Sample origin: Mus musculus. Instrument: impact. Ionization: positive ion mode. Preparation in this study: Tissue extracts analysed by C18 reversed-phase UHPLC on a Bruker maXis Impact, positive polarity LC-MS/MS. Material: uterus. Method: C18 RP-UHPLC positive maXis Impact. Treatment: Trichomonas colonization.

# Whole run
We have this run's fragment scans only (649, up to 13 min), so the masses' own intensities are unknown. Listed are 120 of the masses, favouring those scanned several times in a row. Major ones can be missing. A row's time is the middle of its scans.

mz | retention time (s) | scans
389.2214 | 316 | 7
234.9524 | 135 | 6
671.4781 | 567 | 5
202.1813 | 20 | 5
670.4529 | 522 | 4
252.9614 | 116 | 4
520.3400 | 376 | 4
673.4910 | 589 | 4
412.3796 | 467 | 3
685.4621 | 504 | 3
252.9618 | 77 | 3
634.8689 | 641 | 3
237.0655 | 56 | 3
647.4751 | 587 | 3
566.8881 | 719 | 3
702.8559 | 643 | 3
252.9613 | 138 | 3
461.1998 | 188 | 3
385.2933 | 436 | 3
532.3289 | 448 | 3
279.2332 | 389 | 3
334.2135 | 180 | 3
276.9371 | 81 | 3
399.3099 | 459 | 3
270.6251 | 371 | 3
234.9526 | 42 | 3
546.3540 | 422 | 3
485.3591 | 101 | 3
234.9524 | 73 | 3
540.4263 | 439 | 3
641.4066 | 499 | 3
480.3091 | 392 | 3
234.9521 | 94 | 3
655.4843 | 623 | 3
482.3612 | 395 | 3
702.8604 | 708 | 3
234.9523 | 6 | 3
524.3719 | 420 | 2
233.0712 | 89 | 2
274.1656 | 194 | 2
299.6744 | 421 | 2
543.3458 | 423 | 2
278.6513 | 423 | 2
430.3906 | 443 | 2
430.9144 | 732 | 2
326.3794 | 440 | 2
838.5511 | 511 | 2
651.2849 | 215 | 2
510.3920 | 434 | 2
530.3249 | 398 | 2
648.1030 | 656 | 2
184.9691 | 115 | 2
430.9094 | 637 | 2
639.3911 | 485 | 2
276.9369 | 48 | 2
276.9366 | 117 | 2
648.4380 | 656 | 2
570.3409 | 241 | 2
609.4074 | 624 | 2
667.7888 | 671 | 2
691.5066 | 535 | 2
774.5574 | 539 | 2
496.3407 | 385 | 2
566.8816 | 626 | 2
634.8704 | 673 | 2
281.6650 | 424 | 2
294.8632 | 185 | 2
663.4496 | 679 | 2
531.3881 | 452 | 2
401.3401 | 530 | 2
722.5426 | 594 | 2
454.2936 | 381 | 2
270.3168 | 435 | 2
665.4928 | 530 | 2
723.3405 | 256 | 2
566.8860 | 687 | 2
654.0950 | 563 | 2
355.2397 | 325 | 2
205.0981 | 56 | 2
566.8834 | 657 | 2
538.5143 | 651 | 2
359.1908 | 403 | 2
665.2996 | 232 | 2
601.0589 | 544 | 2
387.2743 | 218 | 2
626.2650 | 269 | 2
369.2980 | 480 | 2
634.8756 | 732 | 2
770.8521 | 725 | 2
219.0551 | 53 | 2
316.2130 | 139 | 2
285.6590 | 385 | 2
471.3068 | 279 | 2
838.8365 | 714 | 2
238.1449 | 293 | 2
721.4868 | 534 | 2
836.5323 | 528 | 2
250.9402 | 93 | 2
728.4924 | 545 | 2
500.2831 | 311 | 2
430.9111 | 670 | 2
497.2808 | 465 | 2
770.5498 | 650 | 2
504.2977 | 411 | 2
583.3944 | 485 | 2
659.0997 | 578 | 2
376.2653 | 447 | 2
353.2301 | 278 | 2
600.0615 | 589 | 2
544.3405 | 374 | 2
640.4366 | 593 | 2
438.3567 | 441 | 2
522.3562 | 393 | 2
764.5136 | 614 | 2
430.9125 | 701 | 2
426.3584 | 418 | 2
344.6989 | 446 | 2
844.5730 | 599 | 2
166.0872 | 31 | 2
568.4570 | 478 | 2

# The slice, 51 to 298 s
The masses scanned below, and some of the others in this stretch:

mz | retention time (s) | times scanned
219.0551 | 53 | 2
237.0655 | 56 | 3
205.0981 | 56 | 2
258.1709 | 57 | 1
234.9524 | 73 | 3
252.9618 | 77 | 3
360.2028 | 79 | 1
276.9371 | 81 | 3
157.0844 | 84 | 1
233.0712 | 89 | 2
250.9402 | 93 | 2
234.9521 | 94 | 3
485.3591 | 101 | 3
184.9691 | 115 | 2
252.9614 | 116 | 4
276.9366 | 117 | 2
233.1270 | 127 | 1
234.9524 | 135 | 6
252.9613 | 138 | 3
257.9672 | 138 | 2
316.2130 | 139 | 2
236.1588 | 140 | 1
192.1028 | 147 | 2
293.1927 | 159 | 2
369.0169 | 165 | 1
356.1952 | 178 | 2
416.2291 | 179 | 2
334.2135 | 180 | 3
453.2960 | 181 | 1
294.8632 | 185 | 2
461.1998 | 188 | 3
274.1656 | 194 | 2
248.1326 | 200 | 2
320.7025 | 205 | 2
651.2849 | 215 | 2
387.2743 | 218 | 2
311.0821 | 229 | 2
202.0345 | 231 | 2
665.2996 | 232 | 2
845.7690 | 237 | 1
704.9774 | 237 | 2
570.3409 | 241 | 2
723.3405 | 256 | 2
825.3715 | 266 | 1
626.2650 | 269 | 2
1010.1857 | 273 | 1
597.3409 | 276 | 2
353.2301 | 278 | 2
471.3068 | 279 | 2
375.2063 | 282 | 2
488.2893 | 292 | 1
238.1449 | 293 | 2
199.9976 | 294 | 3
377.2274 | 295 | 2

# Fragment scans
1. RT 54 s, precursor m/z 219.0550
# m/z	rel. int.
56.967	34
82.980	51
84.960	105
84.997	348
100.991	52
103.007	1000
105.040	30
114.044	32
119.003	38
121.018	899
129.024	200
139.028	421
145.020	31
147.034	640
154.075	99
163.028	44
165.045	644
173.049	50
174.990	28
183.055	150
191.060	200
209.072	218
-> Probably not a sample metabolite as such: calcium adduct ion, CaC8H14NO2Na+. Estimated probability 0.73.

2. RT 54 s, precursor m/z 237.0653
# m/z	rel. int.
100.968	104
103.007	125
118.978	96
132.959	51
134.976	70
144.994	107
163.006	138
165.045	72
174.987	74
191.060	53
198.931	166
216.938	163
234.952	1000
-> Likely inorganic or metal-containing ion. Estimated probability 0.80.

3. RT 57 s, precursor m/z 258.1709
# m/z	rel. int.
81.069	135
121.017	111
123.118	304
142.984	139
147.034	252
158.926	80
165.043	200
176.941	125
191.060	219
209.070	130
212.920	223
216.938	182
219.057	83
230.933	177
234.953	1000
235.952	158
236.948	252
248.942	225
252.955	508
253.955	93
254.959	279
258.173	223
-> Best ion formula, uncertain: C13H24NO4+. The call may need more than this one scan. Some main peaks are unassigned, so the spectrum may be mixed.

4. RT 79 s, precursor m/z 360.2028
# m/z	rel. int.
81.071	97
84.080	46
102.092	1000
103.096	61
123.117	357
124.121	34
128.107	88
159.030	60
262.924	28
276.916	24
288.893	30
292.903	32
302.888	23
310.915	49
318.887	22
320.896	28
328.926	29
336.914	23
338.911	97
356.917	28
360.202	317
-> C17H30NO7+; most likely C17H29NO7 as [M+H]+. No structure assigned. Estimated probability 0.89.
Peak assignments: m/z 360.202 C17H30NO7+ (precursor) | m/z 159.030 C6H7O5+ | m/z 128.107 C7H14NO+ | m/z 123.117 C9H15+ | m/z 102.092 C5H12NO+ | m/z 84.080 C5H10N+ | m/z 81.071 C6H9+
Possible structures for C17H29NO7 [M+H]+ (probability): 13% CC1(C)CC(OC(=O)CC(CC(=O)O)C(=O)O)CC(C)(C)N1CCO (in silico) | 87% other

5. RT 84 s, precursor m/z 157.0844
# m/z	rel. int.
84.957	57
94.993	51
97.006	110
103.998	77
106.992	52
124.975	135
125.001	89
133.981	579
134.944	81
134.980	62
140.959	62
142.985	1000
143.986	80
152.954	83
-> Best ion formula, uncertain: C6H14NaO3+. The call may need more than this one scan. Some main peaks are unassigned, so the spectrum may be mixed.

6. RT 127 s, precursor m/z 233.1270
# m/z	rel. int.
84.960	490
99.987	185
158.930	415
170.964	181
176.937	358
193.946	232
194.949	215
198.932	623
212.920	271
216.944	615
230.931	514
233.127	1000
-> Ion formula C11H18N2NaO2+; adduct and structure open. Another ion of the same compound would help confirm this. Some main peaks are unassigned, so the spectrum may be mixed.

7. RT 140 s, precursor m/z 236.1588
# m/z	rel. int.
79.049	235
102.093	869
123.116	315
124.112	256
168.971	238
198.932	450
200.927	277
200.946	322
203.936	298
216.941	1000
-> Formula: undetermined. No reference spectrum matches.

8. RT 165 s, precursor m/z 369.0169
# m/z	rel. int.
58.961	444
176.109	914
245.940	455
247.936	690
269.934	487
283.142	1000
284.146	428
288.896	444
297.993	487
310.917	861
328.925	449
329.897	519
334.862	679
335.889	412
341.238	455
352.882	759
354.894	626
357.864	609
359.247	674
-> Likely inorganic or metal-containing ion. This scan alone may not settle the call. Estimated probability 0.76.

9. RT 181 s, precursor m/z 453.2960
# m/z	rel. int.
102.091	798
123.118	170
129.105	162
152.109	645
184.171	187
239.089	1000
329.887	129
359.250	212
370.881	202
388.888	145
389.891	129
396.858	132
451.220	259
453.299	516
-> By mass alone: 152.109 C9H14NO+, 123.118 C9H15+. Formula: undetermined. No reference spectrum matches.

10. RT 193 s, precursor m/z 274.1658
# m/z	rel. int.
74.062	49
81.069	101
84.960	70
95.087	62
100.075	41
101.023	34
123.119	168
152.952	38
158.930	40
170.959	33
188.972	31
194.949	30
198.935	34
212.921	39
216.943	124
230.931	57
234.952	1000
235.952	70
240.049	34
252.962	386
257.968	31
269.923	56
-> Likely inorganic or metal-containing ion. Estimated probability 0.80.

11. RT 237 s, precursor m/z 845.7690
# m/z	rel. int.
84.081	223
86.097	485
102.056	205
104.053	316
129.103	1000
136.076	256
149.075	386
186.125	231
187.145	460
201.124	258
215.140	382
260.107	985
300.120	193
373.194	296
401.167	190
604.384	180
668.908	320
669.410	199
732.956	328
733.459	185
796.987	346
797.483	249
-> By mass alone: 102.056 C4H8NO2+, 86.097 C5H12N+, 84.081 C5H10N+. Formula: undetermined. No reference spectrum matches.

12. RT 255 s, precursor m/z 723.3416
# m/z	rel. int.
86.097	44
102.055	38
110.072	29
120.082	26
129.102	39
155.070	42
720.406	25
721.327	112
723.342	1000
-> By mass alone: 120.082 C8H10N+, 102.055 C4H8NO2+, 86.097 C5H12N+. Formula: undetermined. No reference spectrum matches.

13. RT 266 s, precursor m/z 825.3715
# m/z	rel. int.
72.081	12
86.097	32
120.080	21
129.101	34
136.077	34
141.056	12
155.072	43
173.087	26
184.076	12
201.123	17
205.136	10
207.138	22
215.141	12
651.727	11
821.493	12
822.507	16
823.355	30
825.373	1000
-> By mass alone: 136.077 C8H10NO+, 86.097 C5H12N+, 72.081 C4H10N+. Formula: undetermined. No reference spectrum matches.

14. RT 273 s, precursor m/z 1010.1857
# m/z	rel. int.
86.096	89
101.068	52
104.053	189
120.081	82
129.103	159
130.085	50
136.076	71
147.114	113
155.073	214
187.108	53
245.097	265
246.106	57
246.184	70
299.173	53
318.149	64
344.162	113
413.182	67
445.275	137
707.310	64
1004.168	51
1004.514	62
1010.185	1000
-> By mass alone: 129.103 C6H13N2O+, 86.096 C5H12N+. Formula: undetermined. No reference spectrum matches.

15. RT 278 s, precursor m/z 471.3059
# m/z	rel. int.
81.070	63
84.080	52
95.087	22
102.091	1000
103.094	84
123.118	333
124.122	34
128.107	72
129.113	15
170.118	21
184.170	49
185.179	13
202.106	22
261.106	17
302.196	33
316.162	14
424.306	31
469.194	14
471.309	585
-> C24H43N2O7+; most likely C24H42N2O7 as [M+H]+. No structure assigned. Estimated probability 0.79.
Peak assignments: m/z 471.309 C24H43N2O7+ (precursor) | m/z 184.170 C11H22NO+ | m/z 128.107 C7H14NO+ | m/z 123.118 C9H15+ | m/z 102.091 C5H12NO+ | m/z 84.080 C5H10N+ | m/z 81.070 C6H9+

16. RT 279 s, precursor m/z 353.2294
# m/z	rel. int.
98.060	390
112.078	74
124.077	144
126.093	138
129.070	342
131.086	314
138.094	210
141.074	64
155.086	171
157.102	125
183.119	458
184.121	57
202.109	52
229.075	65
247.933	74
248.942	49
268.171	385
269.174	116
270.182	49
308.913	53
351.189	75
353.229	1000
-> By mass alone: 157.102 C12H13+, 131.086 C10H11+, 129.070 C10H9+. Formula: undetermined. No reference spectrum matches.

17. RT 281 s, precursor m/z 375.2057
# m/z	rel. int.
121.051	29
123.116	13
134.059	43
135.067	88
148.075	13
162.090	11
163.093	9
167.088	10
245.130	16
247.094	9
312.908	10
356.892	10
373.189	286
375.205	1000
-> Best ion formula, uncertain: C24H27N2O2+. This scan alone may not settle the call.

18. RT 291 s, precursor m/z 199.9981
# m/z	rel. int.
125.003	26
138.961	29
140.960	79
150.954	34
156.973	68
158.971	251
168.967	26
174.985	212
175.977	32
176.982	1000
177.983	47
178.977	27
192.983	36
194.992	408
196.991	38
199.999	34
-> Likely inorganic or metal-containing ion. Estimated probability 0.80.

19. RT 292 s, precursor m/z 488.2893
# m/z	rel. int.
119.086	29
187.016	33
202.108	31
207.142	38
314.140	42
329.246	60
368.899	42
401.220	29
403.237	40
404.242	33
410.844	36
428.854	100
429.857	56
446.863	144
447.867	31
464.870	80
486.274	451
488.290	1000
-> Best ion formula, uncertain: C28H39N3NaO3+. This scan alone may not settle the call.

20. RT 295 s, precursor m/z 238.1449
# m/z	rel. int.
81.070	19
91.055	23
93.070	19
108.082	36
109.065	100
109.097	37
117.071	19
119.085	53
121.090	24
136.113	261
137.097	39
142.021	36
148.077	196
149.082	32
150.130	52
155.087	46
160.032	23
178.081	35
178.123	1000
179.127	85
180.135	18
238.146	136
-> C13H20NO3+; most likely C13H19NO3 as [M+H]+. No structure assigned. Estimated probability 0.85.
Peak assignments: m/z 238.146 C13H20NO3+ (precursor) | m/z 178.123 C11H16NO+ (C2H4O2 lost) | m/z 155.087 C12H11+ | m/z 148.077 C9H10NO+ (C4H10O2 lost) | m/z 136.113 C9H14N+ (C4H6O3 lost) | m/z 119.085 C9H11+ (C4H9NO3 lost) | m/z 109.065 C7H9O+ (C6H11NO2 lost)

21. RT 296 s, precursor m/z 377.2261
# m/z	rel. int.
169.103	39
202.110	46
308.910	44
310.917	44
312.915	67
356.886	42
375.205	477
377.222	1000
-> Best ion formula, uncertain: C24H29N2O2+. This scan alone may not settle the call.

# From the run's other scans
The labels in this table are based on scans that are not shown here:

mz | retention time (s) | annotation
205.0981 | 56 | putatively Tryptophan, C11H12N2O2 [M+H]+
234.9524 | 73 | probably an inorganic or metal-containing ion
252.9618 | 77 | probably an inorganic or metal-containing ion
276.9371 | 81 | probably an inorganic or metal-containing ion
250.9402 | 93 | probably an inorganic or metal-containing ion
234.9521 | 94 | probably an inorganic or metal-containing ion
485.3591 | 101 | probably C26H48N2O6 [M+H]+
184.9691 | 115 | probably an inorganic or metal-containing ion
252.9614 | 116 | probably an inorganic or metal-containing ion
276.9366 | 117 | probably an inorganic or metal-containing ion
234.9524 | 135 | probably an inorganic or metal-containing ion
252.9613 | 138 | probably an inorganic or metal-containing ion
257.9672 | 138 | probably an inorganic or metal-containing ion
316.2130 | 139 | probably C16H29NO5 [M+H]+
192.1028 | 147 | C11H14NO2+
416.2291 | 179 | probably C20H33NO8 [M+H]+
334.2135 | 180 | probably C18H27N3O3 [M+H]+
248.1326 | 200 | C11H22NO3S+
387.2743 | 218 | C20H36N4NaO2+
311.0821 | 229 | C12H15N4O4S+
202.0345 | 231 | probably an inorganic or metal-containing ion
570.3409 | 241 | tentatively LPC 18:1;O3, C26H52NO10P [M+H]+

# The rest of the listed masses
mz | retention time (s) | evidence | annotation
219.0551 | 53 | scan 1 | probably a calcium adduct ion
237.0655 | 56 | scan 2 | probably an inorganic or metal-containing ion
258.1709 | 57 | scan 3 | tentatively C13H24NO4+ (the spectrum may be mixed)
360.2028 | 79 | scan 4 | probably C17H29NO7 [M+H]+
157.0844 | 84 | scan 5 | tentatively C6H14NaO3+ (the spectrum may be mixed)
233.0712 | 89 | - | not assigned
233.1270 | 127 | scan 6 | probably C11H18N2NaO2+ (the spectrum may be mixed)
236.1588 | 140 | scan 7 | not assigned
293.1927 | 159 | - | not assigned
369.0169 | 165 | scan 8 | probably an inorganic or metal-containing ion
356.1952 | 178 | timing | probably [M+Na]+ of the molecule that gives 334.2135 (C18H27N3O3)
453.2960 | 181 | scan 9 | not assigned
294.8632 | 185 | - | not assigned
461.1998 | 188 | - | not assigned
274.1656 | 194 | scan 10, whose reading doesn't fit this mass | not assigned
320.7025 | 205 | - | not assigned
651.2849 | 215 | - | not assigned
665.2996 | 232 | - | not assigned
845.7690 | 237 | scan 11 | not assigned
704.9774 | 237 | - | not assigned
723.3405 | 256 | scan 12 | not assigned
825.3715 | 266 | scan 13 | not assigned
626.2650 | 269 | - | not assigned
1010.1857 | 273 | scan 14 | not assigned
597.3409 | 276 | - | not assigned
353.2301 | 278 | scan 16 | not assigned
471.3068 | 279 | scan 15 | probably C24H42N2O7 [M+H]+
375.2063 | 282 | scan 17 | tentatively C24H27N2O2+
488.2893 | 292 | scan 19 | tentatively C28H39N3NaO3+
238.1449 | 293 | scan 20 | probably C13H19NO3 [M+H]+
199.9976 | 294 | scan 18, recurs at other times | probably an inorganic or metal-containing ion (perhaps background, or a peak's tail)
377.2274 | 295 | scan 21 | tentatively C24H29N2O2+

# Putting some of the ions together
- At 180 s, 2 masses probably come from one molecule, C18H27N3O3: 334.2135 [M+H]+ and 356.1952 [M+Na]+.